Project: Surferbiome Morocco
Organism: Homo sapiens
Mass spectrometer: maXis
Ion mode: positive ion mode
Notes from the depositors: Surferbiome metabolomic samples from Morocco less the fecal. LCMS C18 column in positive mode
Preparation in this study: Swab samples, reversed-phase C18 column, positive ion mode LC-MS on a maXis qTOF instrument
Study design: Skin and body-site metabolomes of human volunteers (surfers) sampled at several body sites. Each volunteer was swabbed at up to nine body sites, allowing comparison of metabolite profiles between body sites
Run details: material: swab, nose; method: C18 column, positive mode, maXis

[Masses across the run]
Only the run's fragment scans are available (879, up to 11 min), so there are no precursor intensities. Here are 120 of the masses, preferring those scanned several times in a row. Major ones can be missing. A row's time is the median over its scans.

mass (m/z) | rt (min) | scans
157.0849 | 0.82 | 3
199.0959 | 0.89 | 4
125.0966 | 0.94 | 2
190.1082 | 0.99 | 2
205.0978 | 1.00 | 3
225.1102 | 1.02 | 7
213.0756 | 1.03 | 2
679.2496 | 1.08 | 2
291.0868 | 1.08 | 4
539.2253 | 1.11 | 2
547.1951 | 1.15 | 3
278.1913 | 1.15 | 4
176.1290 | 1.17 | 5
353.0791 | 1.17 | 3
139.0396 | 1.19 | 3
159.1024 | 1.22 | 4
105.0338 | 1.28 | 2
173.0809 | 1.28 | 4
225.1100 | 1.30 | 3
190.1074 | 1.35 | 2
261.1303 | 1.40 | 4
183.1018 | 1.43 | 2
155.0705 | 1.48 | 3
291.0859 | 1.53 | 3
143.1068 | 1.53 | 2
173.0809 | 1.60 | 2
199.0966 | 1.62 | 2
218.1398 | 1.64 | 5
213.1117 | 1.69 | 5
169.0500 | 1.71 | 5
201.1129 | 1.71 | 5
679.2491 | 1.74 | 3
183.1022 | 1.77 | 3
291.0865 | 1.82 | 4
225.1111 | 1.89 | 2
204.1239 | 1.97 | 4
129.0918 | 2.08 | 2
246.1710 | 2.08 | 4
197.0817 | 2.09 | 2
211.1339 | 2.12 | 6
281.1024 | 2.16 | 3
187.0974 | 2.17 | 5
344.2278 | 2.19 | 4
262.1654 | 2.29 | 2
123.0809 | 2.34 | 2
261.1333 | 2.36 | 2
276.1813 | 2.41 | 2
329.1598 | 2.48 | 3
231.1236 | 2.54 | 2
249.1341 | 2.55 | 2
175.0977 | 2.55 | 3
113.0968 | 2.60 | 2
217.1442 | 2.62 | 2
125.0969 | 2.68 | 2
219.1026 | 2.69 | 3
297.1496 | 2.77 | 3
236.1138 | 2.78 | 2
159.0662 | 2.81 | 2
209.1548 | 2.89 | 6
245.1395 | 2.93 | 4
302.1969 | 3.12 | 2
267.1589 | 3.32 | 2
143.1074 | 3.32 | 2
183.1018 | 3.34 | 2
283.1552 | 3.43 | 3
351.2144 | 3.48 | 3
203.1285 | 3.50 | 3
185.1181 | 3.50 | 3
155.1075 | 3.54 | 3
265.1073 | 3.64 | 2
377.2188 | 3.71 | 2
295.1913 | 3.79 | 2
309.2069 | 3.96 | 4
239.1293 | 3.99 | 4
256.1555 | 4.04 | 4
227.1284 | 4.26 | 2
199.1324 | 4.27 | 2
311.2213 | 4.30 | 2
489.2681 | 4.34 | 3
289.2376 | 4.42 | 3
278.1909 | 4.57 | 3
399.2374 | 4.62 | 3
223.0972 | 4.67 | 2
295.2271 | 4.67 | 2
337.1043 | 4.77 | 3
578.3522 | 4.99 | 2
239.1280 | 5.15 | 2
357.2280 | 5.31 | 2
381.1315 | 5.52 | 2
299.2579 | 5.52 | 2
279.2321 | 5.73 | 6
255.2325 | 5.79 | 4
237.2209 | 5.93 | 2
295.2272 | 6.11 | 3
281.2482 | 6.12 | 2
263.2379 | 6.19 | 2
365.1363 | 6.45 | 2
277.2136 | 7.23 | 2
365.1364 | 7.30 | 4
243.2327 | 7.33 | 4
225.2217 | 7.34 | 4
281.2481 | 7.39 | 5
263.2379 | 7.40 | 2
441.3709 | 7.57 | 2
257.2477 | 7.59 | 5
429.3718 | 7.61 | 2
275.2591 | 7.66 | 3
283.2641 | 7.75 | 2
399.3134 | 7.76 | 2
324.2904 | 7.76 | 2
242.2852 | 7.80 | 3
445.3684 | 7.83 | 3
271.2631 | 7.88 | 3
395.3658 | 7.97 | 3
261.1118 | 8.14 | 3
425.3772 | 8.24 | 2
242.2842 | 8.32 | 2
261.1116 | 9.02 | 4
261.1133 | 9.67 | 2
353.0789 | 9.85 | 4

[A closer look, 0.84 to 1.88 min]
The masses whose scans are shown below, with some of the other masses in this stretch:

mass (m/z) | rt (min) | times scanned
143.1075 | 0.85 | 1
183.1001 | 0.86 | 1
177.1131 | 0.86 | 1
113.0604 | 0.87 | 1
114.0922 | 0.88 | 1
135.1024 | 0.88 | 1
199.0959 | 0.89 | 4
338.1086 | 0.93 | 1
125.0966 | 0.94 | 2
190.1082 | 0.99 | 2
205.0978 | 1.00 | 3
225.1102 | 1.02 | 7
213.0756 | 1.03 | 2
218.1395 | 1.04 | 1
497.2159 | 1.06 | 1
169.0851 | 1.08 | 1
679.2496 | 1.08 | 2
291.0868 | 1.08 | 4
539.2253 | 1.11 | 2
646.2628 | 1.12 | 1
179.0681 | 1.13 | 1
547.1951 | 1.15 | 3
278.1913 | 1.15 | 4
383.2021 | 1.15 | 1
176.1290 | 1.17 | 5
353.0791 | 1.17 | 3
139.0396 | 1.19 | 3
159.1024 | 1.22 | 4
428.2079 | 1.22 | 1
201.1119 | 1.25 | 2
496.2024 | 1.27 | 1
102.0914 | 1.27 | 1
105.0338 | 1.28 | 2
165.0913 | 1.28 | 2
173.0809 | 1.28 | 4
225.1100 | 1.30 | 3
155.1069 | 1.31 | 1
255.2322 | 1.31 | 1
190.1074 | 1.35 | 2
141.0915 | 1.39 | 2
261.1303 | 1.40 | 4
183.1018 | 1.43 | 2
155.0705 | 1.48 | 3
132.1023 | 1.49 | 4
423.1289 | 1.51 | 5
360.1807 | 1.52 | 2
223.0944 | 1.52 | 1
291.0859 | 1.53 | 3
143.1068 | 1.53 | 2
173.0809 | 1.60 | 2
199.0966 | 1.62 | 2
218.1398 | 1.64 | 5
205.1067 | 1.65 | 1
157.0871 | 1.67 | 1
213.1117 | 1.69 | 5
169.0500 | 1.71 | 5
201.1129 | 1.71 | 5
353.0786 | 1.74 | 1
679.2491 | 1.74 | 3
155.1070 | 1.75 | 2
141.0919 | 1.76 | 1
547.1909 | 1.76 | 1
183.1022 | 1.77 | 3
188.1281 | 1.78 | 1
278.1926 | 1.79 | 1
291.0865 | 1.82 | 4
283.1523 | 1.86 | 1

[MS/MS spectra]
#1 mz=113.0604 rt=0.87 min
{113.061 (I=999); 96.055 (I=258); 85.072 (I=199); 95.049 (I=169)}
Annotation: The ion is C6H9O2+.

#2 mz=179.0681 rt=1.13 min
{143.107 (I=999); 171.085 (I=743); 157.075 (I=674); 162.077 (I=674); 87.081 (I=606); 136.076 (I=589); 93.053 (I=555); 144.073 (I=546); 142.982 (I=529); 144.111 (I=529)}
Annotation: Ion formula probably C8H12NaO3+. Another ion of the same compound would help confirm this.

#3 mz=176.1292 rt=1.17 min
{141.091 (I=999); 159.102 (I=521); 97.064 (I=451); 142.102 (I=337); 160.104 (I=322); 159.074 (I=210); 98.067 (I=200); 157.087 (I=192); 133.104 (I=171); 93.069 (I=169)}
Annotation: The ion is C8H18NO3+.

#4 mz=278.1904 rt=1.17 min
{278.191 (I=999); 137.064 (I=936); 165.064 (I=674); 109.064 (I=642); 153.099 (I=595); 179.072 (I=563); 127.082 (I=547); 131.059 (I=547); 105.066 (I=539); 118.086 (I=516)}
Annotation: Ion formula probably C20H24N+. A better scan would help confirm this. Some main peaks are unassigned, so the spectrum may be mixed.

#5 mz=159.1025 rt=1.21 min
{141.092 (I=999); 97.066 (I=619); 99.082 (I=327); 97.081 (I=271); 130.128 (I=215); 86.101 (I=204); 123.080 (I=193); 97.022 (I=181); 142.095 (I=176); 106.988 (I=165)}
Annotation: The ion is C8H15O3+.

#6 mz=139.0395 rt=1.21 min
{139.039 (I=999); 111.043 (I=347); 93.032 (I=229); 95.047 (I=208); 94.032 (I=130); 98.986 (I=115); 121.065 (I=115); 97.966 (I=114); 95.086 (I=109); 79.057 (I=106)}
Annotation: Ion formula probably C7H7O3+.

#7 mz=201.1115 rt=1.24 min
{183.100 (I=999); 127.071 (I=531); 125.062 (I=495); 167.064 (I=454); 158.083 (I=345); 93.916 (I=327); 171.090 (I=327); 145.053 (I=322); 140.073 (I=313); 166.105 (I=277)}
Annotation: Ion formula probably C10H17O4+. A better scan would help confirm this. Some main peaks are unassigned, so the spectrum may be mixed.

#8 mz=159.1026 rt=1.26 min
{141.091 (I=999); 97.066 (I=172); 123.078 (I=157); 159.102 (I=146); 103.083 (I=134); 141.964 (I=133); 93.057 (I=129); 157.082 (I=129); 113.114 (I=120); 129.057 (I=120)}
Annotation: C8H15O3+; most likely C8H14O3 as [M+H]+. No structure assigned.
Peaks:
- 93.057 C3H9O3+ loss of C5H6
- 97.066 C6H9O+ loss of C2H6O2
- 129.057 C6H9O3+ loss of C2H6
- 141.091 C8H13O2+ loss of H2O
- 159.102 C8H15O3+ precursor

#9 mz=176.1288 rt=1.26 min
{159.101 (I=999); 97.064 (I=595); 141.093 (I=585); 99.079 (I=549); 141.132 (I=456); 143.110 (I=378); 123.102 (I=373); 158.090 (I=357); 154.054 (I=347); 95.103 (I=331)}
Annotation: Comes out with scan 8, and together they fit one molecule, C8H14O3, as [M+H]+ there and [M+NH4]+ here. The ion is then C8H18NO3+.

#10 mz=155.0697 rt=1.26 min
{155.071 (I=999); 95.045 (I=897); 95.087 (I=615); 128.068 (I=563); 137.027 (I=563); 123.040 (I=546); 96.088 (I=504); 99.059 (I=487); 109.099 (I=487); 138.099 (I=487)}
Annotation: Ion formula probably C8H11O3+. A better scan would help confirm this. Some main peaks are unassigned, so the spectrum may be mixed.

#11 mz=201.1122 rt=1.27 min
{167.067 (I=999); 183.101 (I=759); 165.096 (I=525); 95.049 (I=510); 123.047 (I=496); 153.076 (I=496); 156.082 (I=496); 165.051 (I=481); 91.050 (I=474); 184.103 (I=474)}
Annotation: Ion formula probably C10H17O4+. A better scan would help confirm this. Some main peaks are unassigned, so the spectrum may be mixed.

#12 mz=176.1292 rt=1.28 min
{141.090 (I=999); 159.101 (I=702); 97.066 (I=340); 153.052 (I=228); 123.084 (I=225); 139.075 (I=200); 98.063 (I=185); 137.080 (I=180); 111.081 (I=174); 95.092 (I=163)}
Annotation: Elutes with scan 8, and together they fit one molecule, C8H14O3, as [M+H]+ there and [M+NH4]+ here. That would make the ion C8H18NO3+.

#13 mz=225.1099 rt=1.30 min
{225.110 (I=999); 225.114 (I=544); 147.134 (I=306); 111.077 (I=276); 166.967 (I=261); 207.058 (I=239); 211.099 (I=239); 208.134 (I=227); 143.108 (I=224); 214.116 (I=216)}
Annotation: Not annotated.

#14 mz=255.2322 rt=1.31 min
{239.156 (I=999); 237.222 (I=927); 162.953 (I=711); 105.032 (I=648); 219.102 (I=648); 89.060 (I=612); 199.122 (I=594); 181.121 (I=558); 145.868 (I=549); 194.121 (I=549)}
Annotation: Ion formula probably C16H31O2+. A better scan would help confirm this. Some main peaks are unassigned, so the spectrum may be mixed.

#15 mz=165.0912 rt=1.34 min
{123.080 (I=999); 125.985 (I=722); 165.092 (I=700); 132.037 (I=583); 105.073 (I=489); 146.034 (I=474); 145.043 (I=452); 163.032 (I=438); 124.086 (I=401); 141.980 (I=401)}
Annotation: Mass differences fit C2H2O to 123.080.

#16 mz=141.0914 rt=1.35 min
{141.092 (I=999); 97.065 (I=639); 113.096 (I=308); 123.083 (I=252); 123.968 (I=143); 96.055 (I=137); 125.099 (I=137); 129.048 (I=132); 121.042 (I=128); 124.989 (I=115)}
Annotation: Ion formula probably C8H13O2+.
Peaks:
- 97.065 C6H9O+ loss of C2H4O
- 113.096 C7H13O+ loss of CO
- 123.083 C8H11O+ loss of H2O
- 141.092 C8H13O2+ precursor

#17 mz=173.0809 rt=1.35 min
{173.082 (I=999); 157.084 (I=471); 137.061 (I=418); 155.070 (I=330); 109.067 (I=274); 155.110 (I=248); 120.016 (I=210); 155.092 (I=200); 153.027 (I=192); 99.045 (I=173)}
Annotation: Ion formula probably C8H13O4+. Some main peaks are unassigned, so the spectrum may be mixed.

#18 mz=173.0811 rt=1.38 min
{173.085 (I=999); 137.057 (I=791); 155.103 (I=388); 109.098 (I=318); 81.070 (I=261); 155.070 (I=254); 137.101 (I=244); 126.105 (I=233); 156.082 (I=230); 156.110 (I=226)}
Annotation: Mass differences fit H2O to 155.070.

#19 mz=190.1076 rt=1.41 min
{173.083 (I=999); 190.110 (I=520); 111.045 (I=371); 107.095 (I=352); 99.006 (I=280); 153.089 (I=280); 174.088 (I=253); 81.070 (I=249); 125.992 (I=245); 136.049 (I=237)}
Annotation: Ion formula probably C8H16NO4+. Some main peaks are unassigned, so the spectrum may be mixed.

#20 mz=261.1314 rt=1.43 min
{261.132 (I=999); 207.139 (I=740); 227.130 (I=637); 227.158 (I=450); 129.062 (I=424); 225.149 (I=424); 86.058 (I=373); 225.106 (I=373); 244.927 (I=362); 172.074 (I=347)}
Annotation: Not annotated.

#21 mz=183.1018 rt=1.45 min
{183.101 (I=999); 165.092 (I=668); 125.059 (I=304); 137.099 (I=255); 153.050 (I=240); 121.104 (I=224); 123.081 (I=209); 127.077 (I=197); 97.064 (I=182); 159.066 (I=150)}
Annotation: Ion formula probably C10H15O3+.

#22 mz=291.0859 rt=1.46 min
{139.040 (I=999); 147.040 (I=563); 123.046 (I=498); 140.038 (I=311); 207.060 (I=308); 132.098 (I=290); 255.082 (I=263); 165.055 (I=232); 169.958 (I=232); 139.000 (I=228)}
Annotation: Ion formula probably C15H15O6+. A better scan would help confirm this. Some main peaks are unassigned, so the spectrum may be mixed.

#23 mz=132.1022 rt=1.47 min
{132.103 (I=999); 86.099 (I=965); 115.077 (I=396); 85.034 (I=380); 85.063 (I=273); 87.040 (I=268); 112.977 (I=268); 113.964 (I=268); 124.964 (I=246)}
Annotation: Ion formula probably C6H14NO2+.

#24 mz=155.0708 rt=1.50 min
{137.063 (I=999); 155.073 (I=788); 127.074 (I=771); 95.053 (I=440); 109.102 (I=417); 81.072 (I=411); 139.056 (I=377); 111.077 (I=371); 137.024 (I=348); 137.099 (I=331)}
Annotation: Ion formula probably C8H11O3+.

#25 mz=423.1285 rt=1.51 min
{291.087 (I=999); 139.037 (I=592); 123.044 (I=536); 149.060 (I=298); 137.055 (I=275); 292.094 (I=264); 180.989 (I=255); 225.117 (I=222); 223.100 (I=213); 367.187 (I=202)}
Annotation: Tentatively Oc1ccc(C2Oc3cc(OC4OCC(O)C(O)C4O)cc(O)c3CC2O)cc1O or a related isomer (C20H22O10, [M+H]+). Some main peaks are unassigned, so the spectrum may be mixed.

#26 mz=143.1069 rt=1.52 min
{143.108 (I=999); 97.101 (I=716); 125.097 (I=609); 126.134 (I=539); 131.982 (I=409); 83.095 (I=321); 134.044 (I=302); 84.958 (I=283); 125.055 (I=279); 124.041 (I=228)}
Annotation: The ion is C8H15O2+.

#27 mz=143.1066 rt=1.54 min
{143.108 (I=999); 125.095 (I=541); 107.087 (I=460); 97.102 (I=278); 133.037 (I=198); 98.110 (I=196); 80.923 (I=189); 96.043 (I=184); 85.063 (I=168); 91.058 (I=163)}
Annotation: Ion formula probably C8H15O2+.

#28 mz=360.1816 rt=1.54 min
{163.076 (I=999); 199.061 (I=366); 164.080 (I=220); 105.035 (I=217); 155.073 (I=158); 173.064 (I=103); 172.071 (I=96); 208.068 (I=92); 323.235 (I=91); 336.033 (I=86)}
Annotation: The ion is C20H26NO5+. A better scan would help confirm this.
Peaks:
- 105.035 C7H5O+
- 163.076 C10H11O2+ loss of C10H15NO3
- 199.061 C9H11O5+ loss of C11H15N

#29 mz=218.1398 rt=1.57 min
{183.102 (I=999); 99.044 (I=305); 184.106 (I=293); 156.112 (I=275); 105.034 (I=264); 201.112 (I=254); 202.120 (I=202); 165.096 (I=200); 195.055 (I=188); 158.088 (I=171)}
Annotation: Ion formula probably C10H20NO4+. Some main peaks are unassigned, so the spectrum may be mixed.

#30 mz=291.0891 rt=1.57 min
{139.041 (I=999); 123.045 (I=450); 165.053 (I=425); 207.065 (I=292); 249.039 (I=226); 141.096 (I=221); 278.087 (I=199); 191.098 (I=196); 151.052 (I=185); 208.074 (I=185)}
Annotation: Tentatively epicatechin, Oc1cc(O)c2c(c1)OC(c1ccc(O)c(O)c1)C(O)C2 or a related isomer (C15H14O6, [M+H]+). Some main peaks are unassigned, so the spectrum may be mixed.

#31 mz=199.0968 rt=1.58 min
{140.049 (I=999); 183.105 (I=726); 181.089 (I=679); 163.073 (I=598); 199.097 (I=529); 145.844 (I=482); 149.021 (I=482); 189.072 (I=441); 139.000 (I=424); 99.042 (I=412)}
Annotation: Ion formula probably C10H15O4+. A better scan would help confirm this. Some main peaks are unassigned, so the spectrum may be mixed.

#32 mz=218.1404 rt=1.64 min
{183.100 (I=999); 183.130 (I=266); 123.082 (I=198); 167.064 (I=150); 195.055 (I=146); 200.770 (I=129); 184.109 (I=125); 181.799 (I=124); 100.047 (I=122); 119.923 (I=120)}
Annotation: Ion formula probably C10H20NO4+. Some main peaks are unassigned, so the spectrum may be mixed.

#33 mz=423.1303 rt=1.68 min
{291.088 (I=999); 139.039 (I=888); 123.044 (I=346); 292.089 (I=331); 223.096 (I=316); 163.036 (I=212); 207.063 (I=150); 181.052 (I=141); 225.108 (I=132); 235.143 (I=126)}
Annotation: Tentatively Oc1ccc(C2Oc3cc(OC4OCC(O)C(O)C4O)cc(O)c3CC2O)cc1O or a related isomer (C20H22O10, [M+H]+). Likely class: Flavonoids.
Peaks:
- 123.044 C7H7O2+
- 139.039 C7H7O3+
- 181.052 C9H9O4+
- 223.096 C12H15O4+
- 291.088 C15H15O6+ loss of C5H8O4
Structure candidates for C20H22O10 [M+H]+, most likely first:
- Oc1ccc(C2Oc3cc(OC4OCC(O)C(O)C4O)cc(O)c3CC2O)cc1O (19%)
- OCC1OC(Oc2cc(O)c3c(c2)OC(c2ccc(O)c(O)c2)C(O)C3)C(O)C1O (6%)
- OCC1OC(OC2Cc3c(O)cc(O)cc3OC2c2ccc(O)c(O)c2)C(O)C1O (5%)
- something else (70%)

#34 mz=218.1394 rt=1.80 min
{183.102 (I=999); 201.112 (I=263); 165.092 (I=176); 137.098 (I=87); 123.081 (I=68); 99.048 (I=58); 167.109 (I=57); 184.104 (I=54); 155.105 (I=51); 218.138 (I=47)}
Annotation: C10H20NO4+; most likely C10H16O4 as [M+NH4]+. No structure assigned.
Peaks:
- 123.081 C8H11O+
- 137.098 C9H13O+
- 165.092 C10H13O2+ loss of 2 H2O + NH3
- 183.102 C10H15O3+ loss of H2O + NH3
- 201.112 C10H17O4+ loss of NH3
- 218.138 C10H20NO4+ precursor
Structure candidates for C10H16O4 [M+NH4]+, most likely first:
- 6,9-dioxo-decanoic acid, CC(=O)CCC(=O)CCCCC(=O)O (26%)
- 2-[1-(carboxymethyl)cyclohexyl]acetic acid, O=C(O)CC1(CC(=O)O)CCCCC1 (5%)
- something else (69%)

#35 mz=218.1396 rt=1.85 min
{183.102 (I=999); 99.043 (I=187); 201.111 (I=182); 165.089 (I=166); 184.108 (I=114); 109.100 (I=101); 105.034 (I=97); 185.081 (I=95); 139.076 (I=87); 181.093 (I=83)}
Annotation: Ion formula probably C10H20NO4+.
Peaks:
- 99.043 C5H7O2+ loss of C5H13NO2
- 105.034 C7H5O+
- 109.100 C8H13+ loss of C2H7NO4
- 139.076 C8H11O2+
- 183.102 C10H15O3+ loss of H2O + NH3

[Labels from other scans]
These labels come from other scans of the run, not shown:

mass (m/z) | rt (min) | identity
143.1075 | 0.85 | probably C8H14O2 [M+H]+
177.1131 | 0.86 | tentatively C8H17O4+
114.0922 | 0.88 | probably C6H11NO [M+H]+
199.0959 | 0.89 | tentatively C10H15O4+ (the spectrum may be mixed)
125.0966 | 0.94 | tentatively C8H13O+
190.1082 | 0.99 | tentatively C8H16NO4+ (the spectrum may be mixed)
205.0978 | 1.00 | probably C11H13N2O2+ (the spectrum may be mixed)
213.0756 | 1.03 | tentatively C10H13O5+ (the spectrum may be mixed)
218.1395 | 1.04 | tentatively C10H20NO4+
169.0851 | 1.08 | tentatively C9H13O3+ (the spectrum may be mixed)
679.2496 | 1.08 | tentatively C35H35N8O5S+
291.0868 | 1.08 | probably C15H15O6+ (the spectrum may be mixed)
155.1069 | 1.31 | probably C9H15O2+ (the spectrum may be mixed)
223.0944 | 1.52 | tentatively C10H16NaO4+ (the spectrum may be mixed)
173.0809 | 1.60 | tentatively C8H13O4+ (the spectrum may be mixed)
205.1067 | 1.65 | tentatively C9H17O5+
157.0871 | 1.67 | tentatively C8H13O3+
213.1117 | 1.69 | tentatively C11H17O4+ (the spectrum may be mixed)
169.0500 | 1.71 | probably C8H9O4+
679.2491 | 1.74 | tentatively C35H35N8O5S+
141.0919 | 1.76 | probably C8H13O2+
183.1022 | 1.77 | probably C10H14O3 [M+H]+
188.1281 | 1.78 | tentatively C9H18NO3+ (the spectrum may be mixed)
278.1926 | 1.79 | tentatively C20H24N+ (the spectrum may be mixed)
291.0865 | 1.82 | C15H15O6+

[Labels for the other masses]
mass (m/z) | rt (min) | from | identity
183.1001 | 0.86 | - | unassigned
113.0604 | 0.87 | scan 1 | probably C6H9O2+
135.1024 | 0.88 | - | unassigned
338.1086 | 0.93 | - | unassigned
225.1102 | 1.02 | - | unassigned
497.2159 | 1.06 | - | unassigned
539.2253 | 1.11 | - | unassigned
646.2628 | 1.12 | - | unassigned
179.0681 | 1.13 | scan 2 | tentatively C8H12NaO3+
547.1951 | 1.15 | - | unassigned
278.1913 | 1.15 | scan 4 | tentatively C20H24N+ (the spectrum may be mixed)
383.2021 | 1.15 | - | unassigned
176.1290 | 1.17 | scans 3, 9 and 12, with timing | probably [M+NH4]+ of the molecule that gives 159.1024 (C8H14O3)
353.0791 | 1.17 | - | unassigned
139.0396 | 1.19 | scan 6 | tentatively C7H7O3+
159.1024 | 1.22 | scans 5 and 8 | probably C8H14O3 [M+H]+
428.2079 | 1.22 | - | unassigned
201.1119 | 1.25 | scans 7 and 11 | tentatively C10H17O4+ (the spectrum may be mixed)
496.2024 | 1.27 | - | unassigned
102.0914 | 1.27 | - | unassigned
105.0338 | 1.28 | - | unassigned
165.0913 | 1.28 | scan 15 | unassigned
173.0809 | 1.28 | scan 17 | tentatively C8H13O4+ (the spectrum may be mixed)
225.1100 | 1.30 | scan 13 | unassigned
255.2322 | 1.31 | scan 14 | tentatively C16H31O2+ (the spectrum may be mixed)
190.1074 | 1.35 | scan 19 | tentatively C8H16NO4+ (the spectrum may be mixed)
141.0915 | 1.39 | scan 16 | tentatively C8H13O2+
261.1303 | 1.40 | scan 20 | unassigned
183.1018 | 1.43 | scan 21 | tentatively C10H15O3+
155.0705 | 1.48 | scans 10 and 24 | tentatively C8H11O3+ (the spectrum may be mixed)
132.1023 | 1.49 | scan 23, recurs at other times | tentatively C6H14NO2+ (perhaps background, or a peak's tail)
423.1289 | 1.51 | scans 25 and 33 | tentatively Oc1ccc(C2Oc3cc(OC4OCC(O)C(O)C4O)cc(O)c3CC2O)cc1O or an isomer, C20H22O10 [M+H]+ (the spectrum may be mixed)
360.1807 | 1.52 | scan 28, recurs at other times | probably C20H26NO5+ (perhaps background, or a peak's tail)
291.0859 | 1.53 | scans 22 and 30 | tentatively epicatechin or an isomer, C15H14O6 [M+H]+ (the spectrum may be mixed)
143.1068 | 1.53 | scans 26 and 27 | probably C8H15O2+
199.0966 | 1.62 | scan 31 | tentatively C10H15O4+ (the spectrum may be mixed)
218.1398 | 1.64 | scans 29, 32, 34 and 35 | probably C10H16O4 [M+NH4]+
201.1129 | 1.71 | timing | probably [M+H]+ of the molecule that gives 218.1398 (C10H16O4)
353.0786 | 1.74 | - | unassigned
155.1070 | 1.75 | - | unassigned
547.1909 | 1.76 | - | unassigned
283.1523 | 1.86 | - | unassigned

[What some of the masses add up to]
- At 1.22 min, 2 masses probably come from one molecule, C8H14O3: 159.1024 [M+H]+ and 176.1290 [M+NH4]+.
- At 1.64 min, 2 masses probably come from one molecule, C10H16O4: 218.1398 [M+NH4]+ and 201.1129 [M+H]+.